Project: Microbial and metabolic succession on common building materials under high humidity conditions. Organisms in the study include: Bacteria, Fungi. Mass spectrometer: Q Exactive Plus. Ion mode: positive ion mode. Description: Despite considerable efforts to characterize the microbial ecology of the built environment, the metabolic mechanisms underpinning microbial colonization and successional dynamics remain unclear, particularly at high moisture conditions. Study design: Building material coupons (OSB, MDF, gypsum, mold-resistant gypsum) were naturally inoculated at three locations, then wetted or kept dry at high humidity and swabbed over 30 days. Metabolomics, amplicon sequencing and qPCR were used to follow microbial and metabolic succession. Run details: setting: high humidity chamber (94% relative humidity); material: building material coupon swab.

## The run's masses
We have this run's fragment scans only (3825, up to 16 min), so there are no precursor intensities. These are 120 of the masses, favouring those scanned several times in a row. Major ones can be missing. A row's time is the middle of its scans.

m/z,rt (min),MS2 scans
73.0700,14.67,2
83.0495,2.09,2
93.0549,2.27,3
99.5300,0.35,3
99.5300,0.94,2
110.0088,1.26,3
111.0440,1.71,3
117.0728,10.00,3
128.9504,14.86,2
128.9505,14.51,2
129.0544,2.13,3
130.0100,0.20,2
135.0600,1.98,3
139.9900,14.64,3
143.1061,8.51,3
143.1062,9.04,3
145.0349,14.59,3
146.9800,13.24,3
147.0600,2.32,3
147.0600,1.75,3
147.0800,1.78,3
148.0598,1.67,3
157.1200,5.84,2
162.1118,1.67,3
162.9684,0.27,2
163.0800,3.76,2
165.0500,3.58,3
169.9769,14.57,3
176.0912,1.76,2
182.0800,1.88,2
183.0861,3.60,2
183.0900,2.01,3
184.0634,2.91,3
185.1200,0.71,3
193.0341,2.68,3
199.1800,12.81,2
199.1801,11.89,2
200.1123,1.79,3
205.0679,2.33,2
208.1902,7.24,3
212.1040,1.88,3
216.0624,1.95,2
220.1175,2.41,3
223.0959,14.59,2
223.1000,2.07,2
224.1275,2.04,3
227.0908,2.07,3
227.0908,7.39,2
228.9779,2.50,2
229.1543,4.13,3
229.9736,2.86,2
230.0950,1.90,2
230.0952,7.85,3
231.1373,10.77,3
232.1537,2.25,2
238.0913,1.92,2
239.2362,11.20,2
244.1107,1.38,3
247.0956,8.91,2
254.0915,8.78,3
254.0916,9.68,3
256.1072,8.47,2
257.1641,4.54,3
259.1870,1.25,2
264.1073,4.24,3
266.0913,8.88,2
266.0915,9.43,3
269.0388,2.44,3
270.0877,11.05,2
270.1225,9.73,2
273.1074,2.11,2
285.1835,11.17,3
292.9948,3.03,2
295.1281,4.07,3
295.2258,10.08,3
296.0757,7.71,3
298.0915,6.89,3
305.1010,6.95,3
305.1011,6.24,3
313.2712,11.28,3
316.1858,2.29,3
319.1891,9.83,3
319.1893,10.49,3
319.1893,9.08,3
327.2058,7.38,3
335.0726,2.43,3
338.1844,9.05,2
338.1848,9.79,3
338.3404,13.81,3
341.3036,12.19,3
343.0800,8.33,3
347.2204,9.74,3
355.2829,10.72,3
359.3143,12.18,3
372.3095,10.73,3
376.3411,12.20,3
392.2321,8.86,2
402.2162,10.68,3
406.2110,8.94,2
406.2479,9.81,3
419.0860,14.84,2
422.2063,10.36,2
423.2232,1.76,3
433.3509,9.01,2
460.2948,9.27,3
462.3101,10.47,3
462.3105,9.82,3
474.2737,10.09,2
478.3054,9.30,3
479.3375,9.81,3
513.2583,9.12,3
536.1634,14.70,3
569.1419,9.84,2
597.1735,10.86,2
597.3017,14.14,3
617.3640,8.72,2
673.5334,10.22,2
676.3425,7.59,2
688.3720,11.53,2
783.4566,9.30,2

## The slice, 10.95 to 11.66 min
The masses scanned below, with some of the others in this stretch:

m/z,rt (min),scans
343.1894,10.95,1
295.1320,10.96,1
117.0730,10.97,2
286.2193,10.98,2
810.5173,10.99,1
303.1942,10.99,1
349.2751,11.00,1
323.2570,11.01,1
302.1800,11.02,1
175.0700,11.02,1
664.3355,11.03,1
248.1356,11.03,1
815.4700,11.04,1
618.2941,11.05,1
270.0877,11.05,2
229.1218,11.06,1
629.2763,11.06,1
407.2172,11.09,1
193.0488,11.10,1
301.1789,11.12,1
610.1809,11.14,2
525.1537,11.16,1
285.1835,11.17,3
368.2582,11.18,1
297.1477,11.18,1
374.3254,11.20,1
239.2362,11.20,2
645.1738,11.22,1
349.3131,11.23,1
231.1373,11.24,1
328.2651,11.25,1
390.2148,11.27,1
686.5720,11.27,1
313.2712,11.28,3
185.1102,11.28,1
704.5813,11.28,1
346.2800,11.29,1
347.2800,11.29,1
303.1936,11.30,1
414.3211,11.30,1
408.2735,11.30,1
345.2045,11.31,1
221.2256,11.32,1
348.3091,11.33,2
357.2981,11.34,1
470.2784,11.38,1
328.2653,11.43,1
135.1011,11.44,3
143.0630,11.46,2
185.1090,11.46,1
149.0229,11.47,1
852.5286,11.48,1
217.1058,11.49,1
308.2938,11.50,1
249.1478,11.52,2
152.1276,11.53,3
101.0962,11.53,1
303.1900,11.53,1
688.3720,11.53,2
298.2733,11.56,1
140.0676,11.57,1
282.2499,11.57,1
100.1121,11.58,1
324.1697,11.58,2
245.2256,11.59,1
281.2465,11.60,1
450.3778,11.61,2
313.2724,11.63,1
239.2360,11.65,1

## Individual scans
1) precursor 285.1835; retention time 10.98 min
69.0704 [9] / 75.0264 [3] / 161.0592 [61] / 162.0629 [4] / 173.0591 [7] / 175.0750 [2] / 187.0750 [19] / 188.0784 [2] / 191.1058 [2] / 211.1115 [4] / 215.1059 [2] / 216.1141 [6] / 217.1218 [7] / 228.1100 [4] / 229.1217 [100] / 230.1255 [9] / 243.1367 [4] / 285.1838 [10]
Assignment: Ion C19H25O2+, likely [M+H]+ of C19H24O2; structure open.
Possible structures for C19H24O2 [M+H]+ (probability): 13% 3-[4-hydroxy-3,5-bis(3-methylbut-2-enyl)phenyl]prop-2-enal, CC(C)=CCc1cc(C=CC=O)cc(CC=C(C)C)c1O | 87% not listed
Fragment ions: 69.0704 = C5H9+ | 161.0592 = C10H9O2+ | 173.0591 = C11H9O2+ | 187.0750 = C12H11O2+ (C7H14 lost) | 211.1115 = C15H15O+ (C4H10O lost) | 217.1218 = C14H17O2+ (C5H8 lost) | 229.1217 = C15H17O2+ (C4H8 lost) | 285.1838 = C19H25O2+ (precursor)

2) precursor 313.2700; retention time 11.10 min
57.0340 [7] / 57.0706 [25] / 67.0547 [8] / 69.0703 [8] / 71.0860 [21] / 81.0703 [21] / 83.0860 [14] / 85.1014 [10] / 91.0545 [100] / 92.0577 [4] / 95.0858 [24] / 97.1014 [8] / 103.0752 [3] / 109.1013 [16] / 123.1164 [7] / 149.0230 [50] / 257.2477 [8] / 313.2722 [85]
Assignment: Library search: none. Formula: undetermined. Small ions: 109.1013 C8H13+, 97.1014 C7H13+, 95.0858 C7H11+, 91.0545 C7H7+, 85.1014 C6H13+, 83.0860 C6H11+, 81.0703 C6H9+, 71.0860 C5H11+, 69.0703 C5H9+, 67.0547 C5H7+, 57.0706 C4H9+, 57.0340 C3H5O+. Possible markers: 91.0545 (benzyl or tropylium).

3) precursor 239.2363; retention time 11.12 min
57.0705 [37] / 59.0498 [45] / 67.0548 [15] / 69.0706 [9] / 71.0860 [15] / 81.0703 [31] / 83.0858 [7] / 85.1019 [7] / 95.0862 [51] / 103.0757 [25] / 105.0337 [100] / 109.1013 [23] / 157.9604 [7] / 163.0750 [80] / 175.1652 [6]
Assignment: Composition C16H31O+; not identified further. Likely class: Fatty Acyls.
Fragment ions: 57.0705 = C4H9+ | 59.0498 = C3H7O+ | 67.0548 = C5H7+ | 69.0706 = C5H9+ | 71.0860 = C5H11+ | 81.0703 = C6H9+ | 83.0858 = C6H11+ | 85.1019 = C6H13+ | 95.0862 = C7H11+ | 109.1013 = C8H13+

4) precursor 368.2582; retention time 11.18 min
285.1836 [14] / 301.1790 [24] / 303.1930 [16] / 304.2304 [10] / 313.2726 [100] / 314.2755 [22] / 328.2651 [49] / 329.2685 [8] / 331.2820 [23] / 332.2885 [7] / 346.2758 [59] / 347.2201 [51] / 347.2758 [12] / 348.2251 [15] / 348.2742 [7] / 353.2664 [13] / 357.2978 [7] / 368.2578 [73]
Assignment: Ion formula probably C24H34NO2+. This scan alone may not settle the call. Much of the strong signal is not assigned to this ion.

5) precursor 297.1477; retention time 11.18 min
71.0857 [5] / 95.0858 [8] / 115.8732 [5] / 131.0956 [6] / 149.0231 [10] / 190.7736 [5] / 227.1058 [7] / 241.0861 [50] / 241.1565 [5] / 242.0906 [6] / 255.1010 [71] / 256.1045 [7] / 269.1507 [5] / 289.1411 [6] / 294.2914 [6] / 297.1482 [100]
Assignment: Ion C19H21O3+, likely [M+H]+ of C19H20O3; structure open. Likely class: Coumarins and derivatives.
Possible structures for C19H20O3 [M+H]+ (probability): 9% Dimethyl allyl xanthyletin, C=CC(C)(C)c1cc2cc3c(cc2oc1=O)OC(C)(C)C=C3 | 4% exo-Dehydrochalepin, C=CC(C)(C)c1cc2cc3c(cc2oc1=O)OC(C(=C)C)C3 | 87% not listed
Fragment ions: 71.0857 = C5H11+ | 95.0858 = C7H11+ | 149.0231 = C8H5O3+ | 227.1058 = C15H15O2+ (C4H6O lost) | 241.0861 = C15H13O3+ (C4H8 lost) | 255.1010 = C16H15O3+ (C3H6 lost) | 297.1482 = C19H21O3+ (precursor)

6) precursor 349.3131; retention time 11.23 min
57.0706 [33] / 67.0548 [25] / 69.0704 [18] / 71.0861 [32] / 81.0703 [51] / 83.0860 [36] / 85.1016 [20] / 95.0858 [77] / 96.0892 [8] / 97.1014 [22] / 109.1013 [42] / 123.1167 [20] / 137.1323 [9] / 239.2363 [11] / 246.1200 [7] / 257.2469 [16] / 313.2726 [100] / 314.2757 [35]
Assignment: Likely the lipid MG 16:0 (C19H38O4, [M+NH4]+). The selected precursor is its M+1 isotope peak.

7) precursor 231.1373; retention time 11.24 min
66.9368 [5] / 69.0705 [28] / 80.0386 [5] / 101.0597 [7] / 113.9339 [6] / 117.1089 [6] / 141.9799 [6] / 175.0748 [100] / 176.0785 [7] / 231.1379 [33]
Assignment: Ion C15H19O2+, likely [M+H]+ of C15H18O2; structure open.
Fragment ions: 69.0705 = C5H9+ | 101.0597 = C5H9O2+ | 175.0748 = C11H11O2+ (C4H8 lost) | 231.1379 = C15H19O2+ (precursor)

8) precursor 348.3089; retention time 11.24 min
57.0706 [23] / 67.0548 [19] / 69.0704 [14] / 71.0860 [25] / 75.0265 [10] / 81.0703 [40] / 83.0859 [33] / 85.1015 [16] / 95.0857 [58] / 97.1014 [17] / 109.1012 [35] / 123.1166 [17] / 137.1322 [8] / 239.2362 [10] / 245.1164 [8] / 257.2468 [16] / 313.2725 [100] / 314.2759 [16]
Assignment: C19H38O4, [M+NH4]+: MG 16:0 or an isomer (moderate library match). Class: monoacylglycerol.
Fragment ions: 71.0860 = C5H11+ | 81.0703 = C6H9+ | 83.0859 = C6H11+ | 85.1015 = C6H13+ | 95.0857 = C7H11+ | 97.1014 = C7H13+ | 109.1012 = C8H13+ | 123.1166 = C9H15+ | 137.1322 = C10H17+ | 239.2362 = C16H31O+ | 257.2468 = C16H33O2+ (C3H9NO2 lost) | 313.2725 = C19H37O3+ (H2O + NH3 lost)

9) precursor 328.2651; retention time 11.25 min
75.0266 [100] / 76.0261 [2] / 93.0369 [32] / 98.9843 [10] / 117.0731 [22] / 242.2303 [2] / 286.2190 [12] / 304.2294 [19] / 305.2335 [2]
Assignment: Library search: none. Ranked ion formulas (unconfirmed): C19H38NOS+ 0.29. Mass differences fit C3H6 to 286.2190.

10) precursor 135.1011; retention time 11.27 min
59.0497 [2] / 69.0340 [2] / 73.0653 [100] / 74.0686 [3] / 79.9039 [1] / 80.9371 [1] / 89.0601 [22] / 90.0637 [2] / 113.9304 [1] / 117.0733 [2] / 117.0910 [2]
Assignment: Likely 2-(2-Ethoxyethoxy)ethanol, CCOCCOCCO (C6H14O3, [M+H]+). Likely class: Organooxygen compounds.
Possible structures for C6H14O3 [M+H]+ (probability): 80% 2-(2-Ethoxyethoxy)ethanol, CCOCCOCCO | 20% not listed
Fragment ions: 73.0653 = C4H9O+ (C2H6O2 lost) | 89.0601 = C4H9O2+ (C2H6O lost)

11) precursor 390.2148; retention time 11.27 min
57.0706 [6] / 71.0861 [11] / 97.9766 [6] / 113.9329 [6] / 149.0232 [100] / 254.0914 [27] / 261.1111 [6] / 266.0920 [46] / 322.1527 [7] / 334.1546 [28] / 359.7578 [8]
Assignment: Ion C24H28N3O2+, likely [M+H]+ of C24H27N3O2; structure open. Likely class: Indoles and derivatives.
Possible structures for C24H27N3O2 [M+H]+ (probability): 8% C=CC(C)(C)c1[nH]c2ccc(CC=C(C)C)cc2c1C=c1nc(O)c(=C)[nH]c1=O | 6% C=CC(C)(C)c1[nH]c2c(CC=C(C)C)cccc2c1C=c1nc(O)c(=C)[nH]c1=O | 6% C=CC(C)(C)c1[nH]c2cc(CC=C(C)C)ccc2c1C=c1nc(O)c(=C)nc1O | 80% not listed
Fragment ions: 57.0706 = C4H9+ | 71.0861 = C5H11+ | 254.0914 = C14H12N3O2+ | 266.0920 = C15H12N3O2+ | 334.1546 = C20H20N3O2+ (C4H8 lost)

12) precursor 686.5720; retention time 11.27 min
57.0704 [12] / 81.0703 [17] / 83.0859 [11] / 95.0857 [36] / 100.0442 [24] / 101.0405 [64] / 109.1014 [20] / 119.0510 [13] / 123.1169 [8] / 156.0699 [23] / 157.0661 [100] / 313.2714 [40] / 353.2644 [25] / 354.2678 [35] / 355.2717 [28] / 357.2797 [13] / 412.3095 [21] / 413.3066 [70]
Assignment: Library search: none. Formula: undetermined. Small ions: 123.1169 C9H15+, 109.1014 C8H13+, 95.0857 C7H11+, 83.0859 C6H11+, 81.0703 C6H9+, 57.0704 C4H9+.

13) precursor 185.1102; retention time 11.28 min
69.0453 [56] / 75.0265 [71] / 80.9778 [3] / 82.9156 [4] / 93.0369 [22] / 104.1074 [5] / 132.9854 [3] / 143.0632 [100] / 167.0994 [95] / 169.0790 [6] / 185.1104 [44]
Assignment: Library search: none. Formula: undetermined. Mass differences fit H2O to 167.0994, C3H6 to 143.0632. Small ions: 69.0453 C3H5N2+.

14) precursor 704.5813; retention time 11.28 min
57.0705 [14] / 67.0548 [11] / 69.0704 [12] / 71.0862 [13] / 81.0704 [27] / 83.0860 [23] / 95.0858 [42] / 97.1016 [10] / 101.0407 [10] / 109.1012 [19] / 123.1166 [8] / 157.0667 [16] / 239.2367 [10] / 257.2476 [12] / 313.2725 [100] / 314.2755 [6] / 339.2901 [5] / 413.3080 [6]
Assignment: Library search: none. Ranked ion formulas (unconfirmed): C43H78NO6+ 0.81. The first would be C43H74O6 as [M+NH4]+. Assuming C43H78NO6+: fragment formulas: 339.2901 C21H39O3+, 313.2725 C19H37O3+, 257.2476 C16H33O2+, 239.2367 C16H31O+, 123.1166 C9H15+, 109.1012 C8H13+, 97.1016 C7H13+, 95.0858 C7H11+, 83.0860 C6H11+, 81.0704 C6H9+, 71.0862 C5H11+, 69.0704 C5H9+, 67.0548 C5H7+, 57.0705 C4H9+.

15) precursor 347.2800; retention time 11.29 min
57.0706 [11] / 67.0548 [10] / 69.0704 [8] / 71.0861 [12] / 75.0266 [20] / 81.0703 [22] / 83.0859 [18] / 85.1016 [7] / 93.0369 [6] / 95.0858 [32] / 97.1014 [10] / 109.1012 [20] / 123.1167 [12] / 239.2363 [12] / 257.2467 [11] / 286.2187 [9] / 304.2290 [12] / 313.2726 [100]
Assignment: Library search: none. Formula: undetermined. Small ions: 123.1167 C9H15+, 109.1012 C8H13+, 97.1014 C7H13+, 95.0858 C7H11+, 85.1016 C6H13+, 83.0859 C6H11+, 81.0703 C6H9+, 71.0861 C5H11+, 69.0704 C5H9+, 67.0548 C5H7+, 57.0706 C4H9+.

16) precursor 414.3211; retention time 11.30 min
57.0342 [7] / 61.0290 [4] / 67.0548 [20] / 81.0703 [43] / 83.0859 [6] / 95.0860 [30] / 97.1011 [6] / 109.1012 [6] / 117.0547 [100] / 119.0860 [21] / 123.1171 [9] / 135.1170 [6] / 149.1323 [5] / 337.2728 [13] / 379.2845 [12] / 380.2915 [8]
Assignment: Ion formula probably C23H44NO5+.
Fragment ions: 57.0342 = C3H5O+ | 61.0290 = C2H5O2+ | 67.0548 = C5H7+ | 81.0703 = C6H9+ | 83.0859 = C6H11+ | 95.0860 = C7H11+ | 97.1011 = C7H13+ | 109.1012 = C8H13+ | 117.0547 = C5H9O3+ | 119.0860 = C9H11+ | 123.1171 = C9H15+ | 135.1170 = C10H15+ | 149.1323 = C11H17+ | 337.2728 = C21H37O3+ (C2H7NO2 lost) | 379.2845 = C23H39O4+ (H2O + NH3 lost)

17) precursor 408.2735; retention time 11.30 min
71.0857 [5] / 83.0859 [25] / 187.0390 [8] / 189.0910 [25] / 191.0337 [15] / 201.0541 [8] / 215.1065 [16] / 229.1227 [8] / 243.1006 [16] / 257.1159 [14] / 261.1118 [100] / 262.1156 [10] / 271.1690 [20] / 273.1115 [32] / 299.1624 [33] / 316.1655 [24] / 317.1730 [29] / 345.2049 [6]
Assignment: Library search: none. Formula: undetermined. Small ions: 83.0859 C6H11+, 71.0857 C5H11+.

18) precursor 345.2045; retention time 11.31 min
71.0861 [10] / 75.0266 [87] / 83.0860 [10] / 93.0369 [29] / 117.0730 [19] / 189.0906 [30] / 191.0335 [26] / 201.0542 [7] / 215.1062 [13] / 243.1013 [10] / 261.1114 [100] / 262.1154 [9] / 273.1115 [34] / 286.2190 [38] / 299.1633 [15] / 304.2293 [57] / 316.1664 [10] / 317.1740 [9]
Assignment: Ion C21H29O4+, likely [M+H]+ of C21H28O4; structure open.
Fragment ions: 71.0861 = C5H11+ | 83.0860 = C6H11+ | 189.0906 = C12H13O2+ | 191.0335 = C10H7O4+ | 201.0542 = C12H9O3+ | 215.1062 = C14H15O2+ | 243.1013 = C15H15O3+ | 261.1114 = C15H17O4+ (C6H12 lost) | 273.1115 = C16H17O4+ (C5H12 lost) | 299.1633 = C19H23O3+ (C2H6O lost) | 316.1664 = C19H24O4+• | 317.1740 = C19H25O4+ (C2H4 lost)

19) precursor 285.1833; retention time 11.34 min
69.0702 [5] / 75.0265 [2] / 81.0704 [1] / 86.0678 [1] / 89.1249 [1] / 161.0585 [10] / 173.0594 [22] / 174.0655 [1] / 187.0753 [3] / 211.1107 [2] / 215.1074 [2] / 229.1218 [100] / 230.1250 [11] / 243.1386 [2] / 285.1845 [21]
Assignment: Composition C19H25O2+; not identified further. Possibly formed in the source.
Fragment ions: 69.0702 = C5H9+ | 173.0594 = C11H9O2+ | 229.1218 = C15H17O2+ (C4H8 lost) | 285.1845 = C19H25O2+ (precursor)

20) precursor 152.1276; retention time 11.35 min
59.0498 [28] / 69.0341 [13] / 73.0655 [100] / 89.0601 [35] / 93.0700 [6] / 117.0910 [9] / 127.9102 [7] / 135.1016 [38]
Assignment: Likely 2-(2-Ethoxyethoxy)ethanol, CCOCCOCCO (C6H14O3, [M+NH4]+). Likely class: Organooxygen compounds.
Possible structures for C6H14O3 [M+NH4]+ (probability): 80% 2-(2-Ethoxyethoxy)ethanol, CCOCCOCCO | 20% not listed
Fragment ions: 59.0498 = C3H7O+ | 69.0341 = C4H5O+ | 73.0655 = C4H9O+ | 89.0601 = C4H9O2+ | 117.0910 = C6H13O2+ (H2O + NH3 lost) | 135.1016 = C6H15O3+ (NH3 lost)

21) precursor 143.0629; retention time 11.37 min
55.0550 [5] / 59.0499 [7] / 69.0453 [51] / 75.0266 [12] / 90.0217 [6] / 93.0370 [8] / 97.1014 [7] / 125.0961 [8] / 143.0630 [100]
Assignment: Ion C6H11N2S+, likely [M+H]+ of C6H10N2S; structure open. This scan alone may not settle the call.
Possible structures for C6H10N2S [M+H]+ (probability): 21% 3-imidazol-1-ylpropane-1-thiol, SCCCn1ccnc1 | 3% 1-imidazol-1-ylpropane-2-thiol, CC(S)Cn1ccnc1 | 76% not listed
Fragment ions: 55.0550 = C4H7+ (C2H4N2S lost) | 69.0453 = C3H5N2+ (C3H6S lost) | 75.0266 = C3H7S+ (C3H4N2 lost) | 143.0630 = C6H11N2S+ (precursor)

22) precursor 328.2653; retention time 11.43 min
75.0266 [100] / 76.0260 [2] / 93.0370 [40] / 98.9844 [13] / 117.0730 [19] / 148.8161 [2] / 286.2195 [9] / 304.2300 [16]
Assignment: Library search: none. Ranked ion formulas (unconfirmed): C19H38NOS+ 0.57. The first would be C19H37NOS as [M+H]+. Assuming C19H38NOS+: fragments: 286.2195 C16H32NOS+, 117.0730 C6H13S+, 93.0370 C3H9OS+, 75.0266 C3H7S+.

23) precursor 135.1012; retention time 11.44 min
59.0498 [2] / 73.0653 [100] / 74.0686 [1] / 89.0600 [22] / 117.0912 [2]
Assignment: Likely 2-(2-Ethoxyethoxy)ethanol, CCOCCOCCO (C6H14O3, [M+H]+). Likely class: Organooxygen compounds.
Possible structures for C6H14O3 [M+H]+ (probability): 80% 2-(2-Ethoxyethoxy)ethanol, CCOCCOCCO | 20% not listed
Fragment ions: 73.0653 = C4H9O+ (C2H6O2 lost) | 89.0600 = C4H9O2+ (C2H6O lost)

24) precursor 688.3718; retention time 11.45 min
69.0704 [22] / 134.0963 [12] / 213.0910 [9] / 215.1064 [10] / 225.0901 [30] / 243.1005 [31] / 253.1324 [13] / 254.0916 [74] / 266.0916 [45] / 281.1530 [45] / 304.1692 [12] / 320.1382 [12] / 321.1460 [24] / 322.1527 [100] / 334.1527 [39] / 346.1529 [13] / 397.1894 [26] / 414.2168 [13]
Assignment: [M+H]+ of C43H49N3O5; a weak lead is C=CC(C)(C)c1[nH]c2cc(CC=C(C)C)ccc2c1C=C1NC(=O)C2(CC(C=Cc3c(O)cc(CC=C(C)C)c(O)c3C=O)C=CC2C)NC1=O or something close to it. Likely class: Prenol lipids.
Possible structures for C43H49N3O5 [M+H]+ (probability): 21% C=CC(C)(C)c1[nH]c2cc(CC=C(C)C)ccc2c1C=C1NC(=O)C2(CC(C=Cc3c(O)cc(CC=C(C)C)c(O)c3C=O)C=CC2C)NC1=O | 16% Cryptoechinuline B, C=CC(C)(C)c1[nH]c2cc(CC=C(C)C)ccc2c1C=C1NC(=O)C2(CC(C)C=CC2C=Cc2c(O)cc(CC=C(C)C)c(O)c2C=O)NC1=O | 63% not listed
Fragment ions: 69.0704 = C5H9+ | 134.0963 = C9H12N+ | 213.0910 = C14H13O2+ | 215.1064 = C14H15O2+ | 225.0901 = C15H13O2+ | 253.1324 = C16H17N2O+ | 254.0916 = C14H12N3O2+ | 266.0916 = C15H12N3O2+ | 281.1530 = C19H21O2+ | 304.1692 = C21H22NO+ | 320.1382 = C19H18N3O2+ | 321.1460 = C19H19N3O2+• | 322.1527 = C16H22N2O5+• | 334.1527 = C17H22N2O5+• | 346.1529 = C18H22N2O5+• | 397.1894 = C26H25N2O2+ | 414.2168 = C26H28N3O2+

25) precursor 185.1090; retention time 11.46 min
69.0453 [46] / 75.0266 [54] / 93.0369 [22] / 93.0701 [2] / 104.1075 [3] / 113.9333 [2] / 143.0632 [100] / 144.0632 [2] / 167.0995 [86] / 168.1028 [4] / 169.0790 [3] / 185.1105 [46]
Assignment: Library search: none. Formula: undetermined. Mass differences fit H2O to 167.0995, C3H6 to 143.0632.

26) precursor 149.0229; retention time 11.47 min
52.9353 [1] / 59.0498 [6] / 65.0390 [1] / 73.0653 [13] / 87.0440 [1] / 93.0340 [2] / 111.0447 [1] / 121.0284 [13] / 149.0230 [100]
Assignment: Composition C8H5O3+; not identified further.

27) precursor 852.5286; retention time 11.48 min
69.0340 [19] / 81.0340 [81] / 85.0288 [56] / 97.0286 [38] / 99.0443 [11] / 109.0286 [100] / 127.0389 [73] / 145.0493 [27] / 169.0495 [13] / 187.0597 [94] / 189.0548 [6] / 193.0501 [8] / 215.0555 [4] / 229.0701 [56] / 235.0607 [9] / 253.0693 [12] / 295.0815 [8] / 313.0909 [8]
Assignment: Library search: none. Formula: undetermined. Small ions: 127.0389 C6H7O3+, 109.0286 C6H5O2+, 99.0443 C5H7O2+, 97.0286 C5H5O2+, 85.0288 C4H5O2+, 81.0340 C5H5O+, 69.0340 C4H5O+.

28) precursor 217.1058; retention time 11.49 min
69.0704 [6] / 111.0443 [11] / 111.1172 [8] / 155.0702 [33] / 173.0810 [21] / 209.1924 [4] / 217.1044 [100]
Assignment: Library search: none. Ranked ion formulas (unconfirmed): C10H17O5+ 0.66. The first would be C10H16O5 as [M+H]+. Assuming C10H17O5+: fragment formulas: 173.0810 C8H13O4+, 155.0702 C8H11O3+, 111.1172 C8H15+, 111.0443 C6H7O2+, 69.0704 C5H9+.

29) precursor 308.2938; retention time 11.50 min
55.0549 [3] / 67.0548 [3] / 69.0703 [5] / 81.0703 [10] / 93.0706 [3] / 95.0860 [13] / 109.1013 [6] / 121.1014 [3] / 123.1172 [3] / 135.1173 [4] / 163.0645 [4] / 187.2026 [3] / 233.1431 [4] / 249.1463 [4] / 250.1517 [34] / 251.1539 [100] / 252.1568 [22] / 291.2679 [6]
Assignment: Ion formula probably C20H38NO+. Much of the strong signal is not assigned to this ion.

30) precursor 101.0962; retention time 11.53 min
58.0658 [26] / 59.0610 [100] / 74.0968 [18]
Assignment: Ion formula probably C6H13O+. This scan alone may not settle the call. Much of the strong signal is not assigned to this ion.

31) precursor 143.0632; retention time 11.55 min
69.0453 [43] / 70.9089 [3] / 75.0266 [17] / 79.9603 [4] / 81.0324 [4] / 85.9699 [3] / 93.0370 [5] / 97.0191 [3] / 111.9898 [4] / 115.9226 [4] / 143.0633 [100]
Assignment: Ion C6H11N2S+, likely [M+H]+ of C6H10N2S; structure open. This scan alone may not settle the call.
Possible structures for C6H10N2S [M+H]+ (probability): 12% 2-pyrazol-1-ylpropane-2-thiol, CC(C)(S)n1cccn1 | 5% 3-imidazol-1-ylpropane-1-thiol, SCCCn1ccnc1 | 5% 1-imidazol-1-ylpropane-2-thiol, CC(S)Cn1ccnc1 | 78% not listed
Fragment ions: 69.0453 = C3H5N2+ (C3H6S lost) | 75.0266 = C3H7S+ (C3H4N2 lost) | 143.0633 = C6H11N2S+ (precursor)

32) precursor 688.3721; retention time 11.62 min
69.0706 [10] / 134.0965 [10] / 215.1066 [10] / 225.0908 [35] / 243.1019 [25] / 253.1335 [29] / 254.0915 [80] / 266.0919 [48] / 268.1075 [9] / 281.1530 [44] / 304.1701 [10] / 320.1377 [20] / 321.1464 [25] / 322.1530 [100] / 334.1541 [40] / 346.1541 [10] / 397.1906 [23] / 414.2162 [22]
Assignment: [M+H]+ of C43H49N3O5; a weak lead is C=CC(C)(C)c1[nH]c2cc(CC=C(C)C)ccc2c1C=C1NC(=O)C2(CC(C=Cc3c(O)cc(CC=C(C)C)c(O)c3C=O)C=CC2C)NC1=O or something close to it. Likely class: Prenol lipids.
Possible structures for C43H49N3O5 [M+H]+ (probability): 21% C=CC(C)(C)c1[nH]c2cc(CC=C(C)C)ccc2c1C=C1NC(=O)C2(CC(C=Cc3c(O)cc(CC=C(C)C)c(O)c3C=O)C=CC2C)NC1=O | 16% Cryptoechinuline B, C=CC(C)(C)c1[nH]c2cc(CC=C(C)C)ccc2c1C=C1NC(=O)C2(CC(C)C=CC2C=Cc2c(O)cc(CC=C(C)C)c(O)c2C=O)NC1=O | 63% not listed
Fragment ions: 69.0706 = C5H9+ | 134.0965 = C9H12N+ | 215.1066 = C14H15O2+ | 225.0908 = C15H13O2+ | 243.1019 = C15H15O3+ | 253.1335 = C16H17N2O+ | 254.0915 = C14H12N3O2+ | 266.0919 = C15H12N3O2+ | 268.1075 = C15H14N3O2+ | 281.1530 = C19H21O2+ | 304.1701 = C21H22NO+ | 320.1377 = C16H20N2O5+• | 321.1464 = C19H19N3O2+• | 322.1530 = C16H22N2O5+• | 334.1541 = C20H20N3O2+ | 346.1541 = C21H20N3O2+ | 397.1906 = C26H25N2O2+ | 414.2162 = C26H28N3O2+

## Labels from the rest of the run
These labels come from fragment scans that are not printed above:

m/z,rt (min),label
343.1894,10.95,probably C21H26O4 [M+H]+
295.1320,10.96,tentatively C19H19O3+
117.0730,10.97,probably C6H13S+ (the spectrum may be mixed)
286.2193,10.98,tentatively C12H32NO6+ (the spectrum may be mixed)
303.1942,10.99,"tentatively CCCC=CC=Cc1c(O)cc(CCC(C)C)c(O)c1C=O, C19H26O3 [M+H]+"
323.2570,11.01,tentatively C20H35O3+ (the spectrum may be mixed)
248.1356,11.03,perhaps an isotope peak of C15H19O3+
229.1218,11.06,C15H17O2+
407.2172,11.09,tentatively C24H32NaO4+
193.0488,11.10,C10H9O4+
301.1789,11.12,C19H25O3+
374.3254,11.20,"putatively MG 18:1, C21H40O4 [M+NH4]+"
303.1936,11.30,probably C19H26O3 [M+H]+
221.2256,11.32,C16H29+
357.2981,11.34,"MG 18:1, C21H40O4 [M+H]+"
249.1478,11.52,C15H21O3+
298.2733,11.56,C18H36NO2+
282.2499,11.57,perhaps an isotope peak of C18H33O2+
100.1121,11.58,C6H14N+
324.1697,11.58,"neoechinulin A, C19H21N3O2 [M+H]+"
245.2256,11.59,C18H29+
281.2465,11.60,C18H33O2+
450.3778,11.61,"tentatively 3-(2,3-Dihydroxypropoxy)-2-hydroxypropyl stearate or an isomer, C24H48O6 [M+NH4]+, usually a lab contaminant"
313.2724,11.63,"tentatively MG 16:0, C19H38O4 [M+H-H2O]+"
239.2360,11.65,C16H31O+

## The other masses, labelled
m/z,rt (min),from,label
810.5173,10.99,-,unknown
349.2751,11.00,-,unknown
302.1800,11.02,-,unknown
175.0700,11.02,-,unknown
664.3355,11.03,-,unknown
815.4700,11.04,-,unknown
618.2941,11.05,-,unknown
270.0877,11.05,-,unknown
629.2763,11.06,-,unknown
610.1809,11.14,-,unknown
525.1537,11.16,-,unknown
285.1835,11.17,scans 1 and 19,probably C19H24O2 [M+H]+
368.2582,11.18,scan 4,tentatively C24H34NO2+ (the spectrum may be mixed)
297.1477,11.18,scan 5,probably C19H20O3 [M+H]+
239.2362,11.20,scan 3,C16H31O+
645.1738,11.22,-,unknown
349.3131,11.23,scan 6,perhaps an isotope peak of C19H42NO4+
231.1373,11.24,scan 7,probably C15H18O2 [M+H]+
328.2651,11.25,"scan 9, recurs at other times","unknown (perhaps background, or a peak's tail)"
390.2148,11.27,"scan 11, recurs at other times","probably C24H27N3O2 [M+H]+ (perhaps background, or a peak's tail)"
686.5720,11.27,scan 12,unknown
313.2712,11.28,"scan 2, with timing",probably [M+H-H2O]+ of the molecule that gives 348.3091 (tentatively MG 16:0 or an isomer)
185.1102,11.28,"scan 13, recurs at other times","unknown (perhaps background, or a peak's tail)"
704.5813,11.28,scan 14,unknown
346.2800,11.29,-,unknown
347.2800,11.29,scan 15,unknown
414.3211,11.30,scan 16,tentatively C23H44NO5+
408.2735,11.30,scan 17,unknown
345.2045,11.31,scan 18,probably C21H28O4 [M+H]+
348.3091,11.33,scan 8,"tentatively MG 16:0 or an isomer, C19H38O4 [M+NH4]+"
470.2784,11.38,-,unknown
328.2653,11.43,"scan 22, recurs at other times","unknown (perhaps background, or a peak's tail)"
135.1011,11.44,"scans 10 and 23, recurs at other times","likely 2-(2-Ethoxyethoxy)ethanol, C6H14O3 [M+H]+, usually a lab contaminant (perhaps background, or a peak's tail)"
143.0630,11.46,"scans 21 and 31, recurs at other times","probably C6H10N2S [M+H]+ (perhaps background, or a peak's tail)"
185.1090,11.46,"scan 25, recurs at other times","unknown (perhaps background, or a peak's tail)"
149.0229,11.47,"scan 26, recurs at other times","probably C8H5O3+ (perhaps background, or a peak's tail)"
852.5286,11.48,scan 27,unknown
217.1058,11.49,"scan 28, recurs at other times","unknown (perhaps background, or a peak's tail)"
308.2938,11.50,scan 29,tentatively C20H38NO+ (the spectrum may be mixed)
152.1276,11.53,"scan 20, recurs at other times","likely 2-(2-Ethoxyethoxy)ethanol, C6H14O3 [M+NH4]+, usually a lab contaminant (perhaps background, or a peak's tail)"
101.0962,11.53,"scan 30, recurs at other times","tentatively C6H13O+ (the spectrum may be mixed) (perhaps background, or a peak's tail)"
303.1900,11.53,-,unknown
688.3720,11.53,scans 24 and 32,"tentatively C=CC(C)(C)c1[nH]c2cc(CC=C(C)C)ccc2c1C=C1NC(=O)C2(CC(C=Cc3c(O)cc(CC=C(C)C)c(O)c3C=O)C=CC2C)NC1=O or an isomer, C43H49N3O5 [M+H]+"
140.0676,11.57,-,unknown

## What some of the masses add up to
- At 11.33 min, 2 masses probably come from one molecule, tentatively MG 16:0 or an isomer (C19H38O4): 348.3091 [M+NH4]+ and 313.2712 [M+H-H2O]+.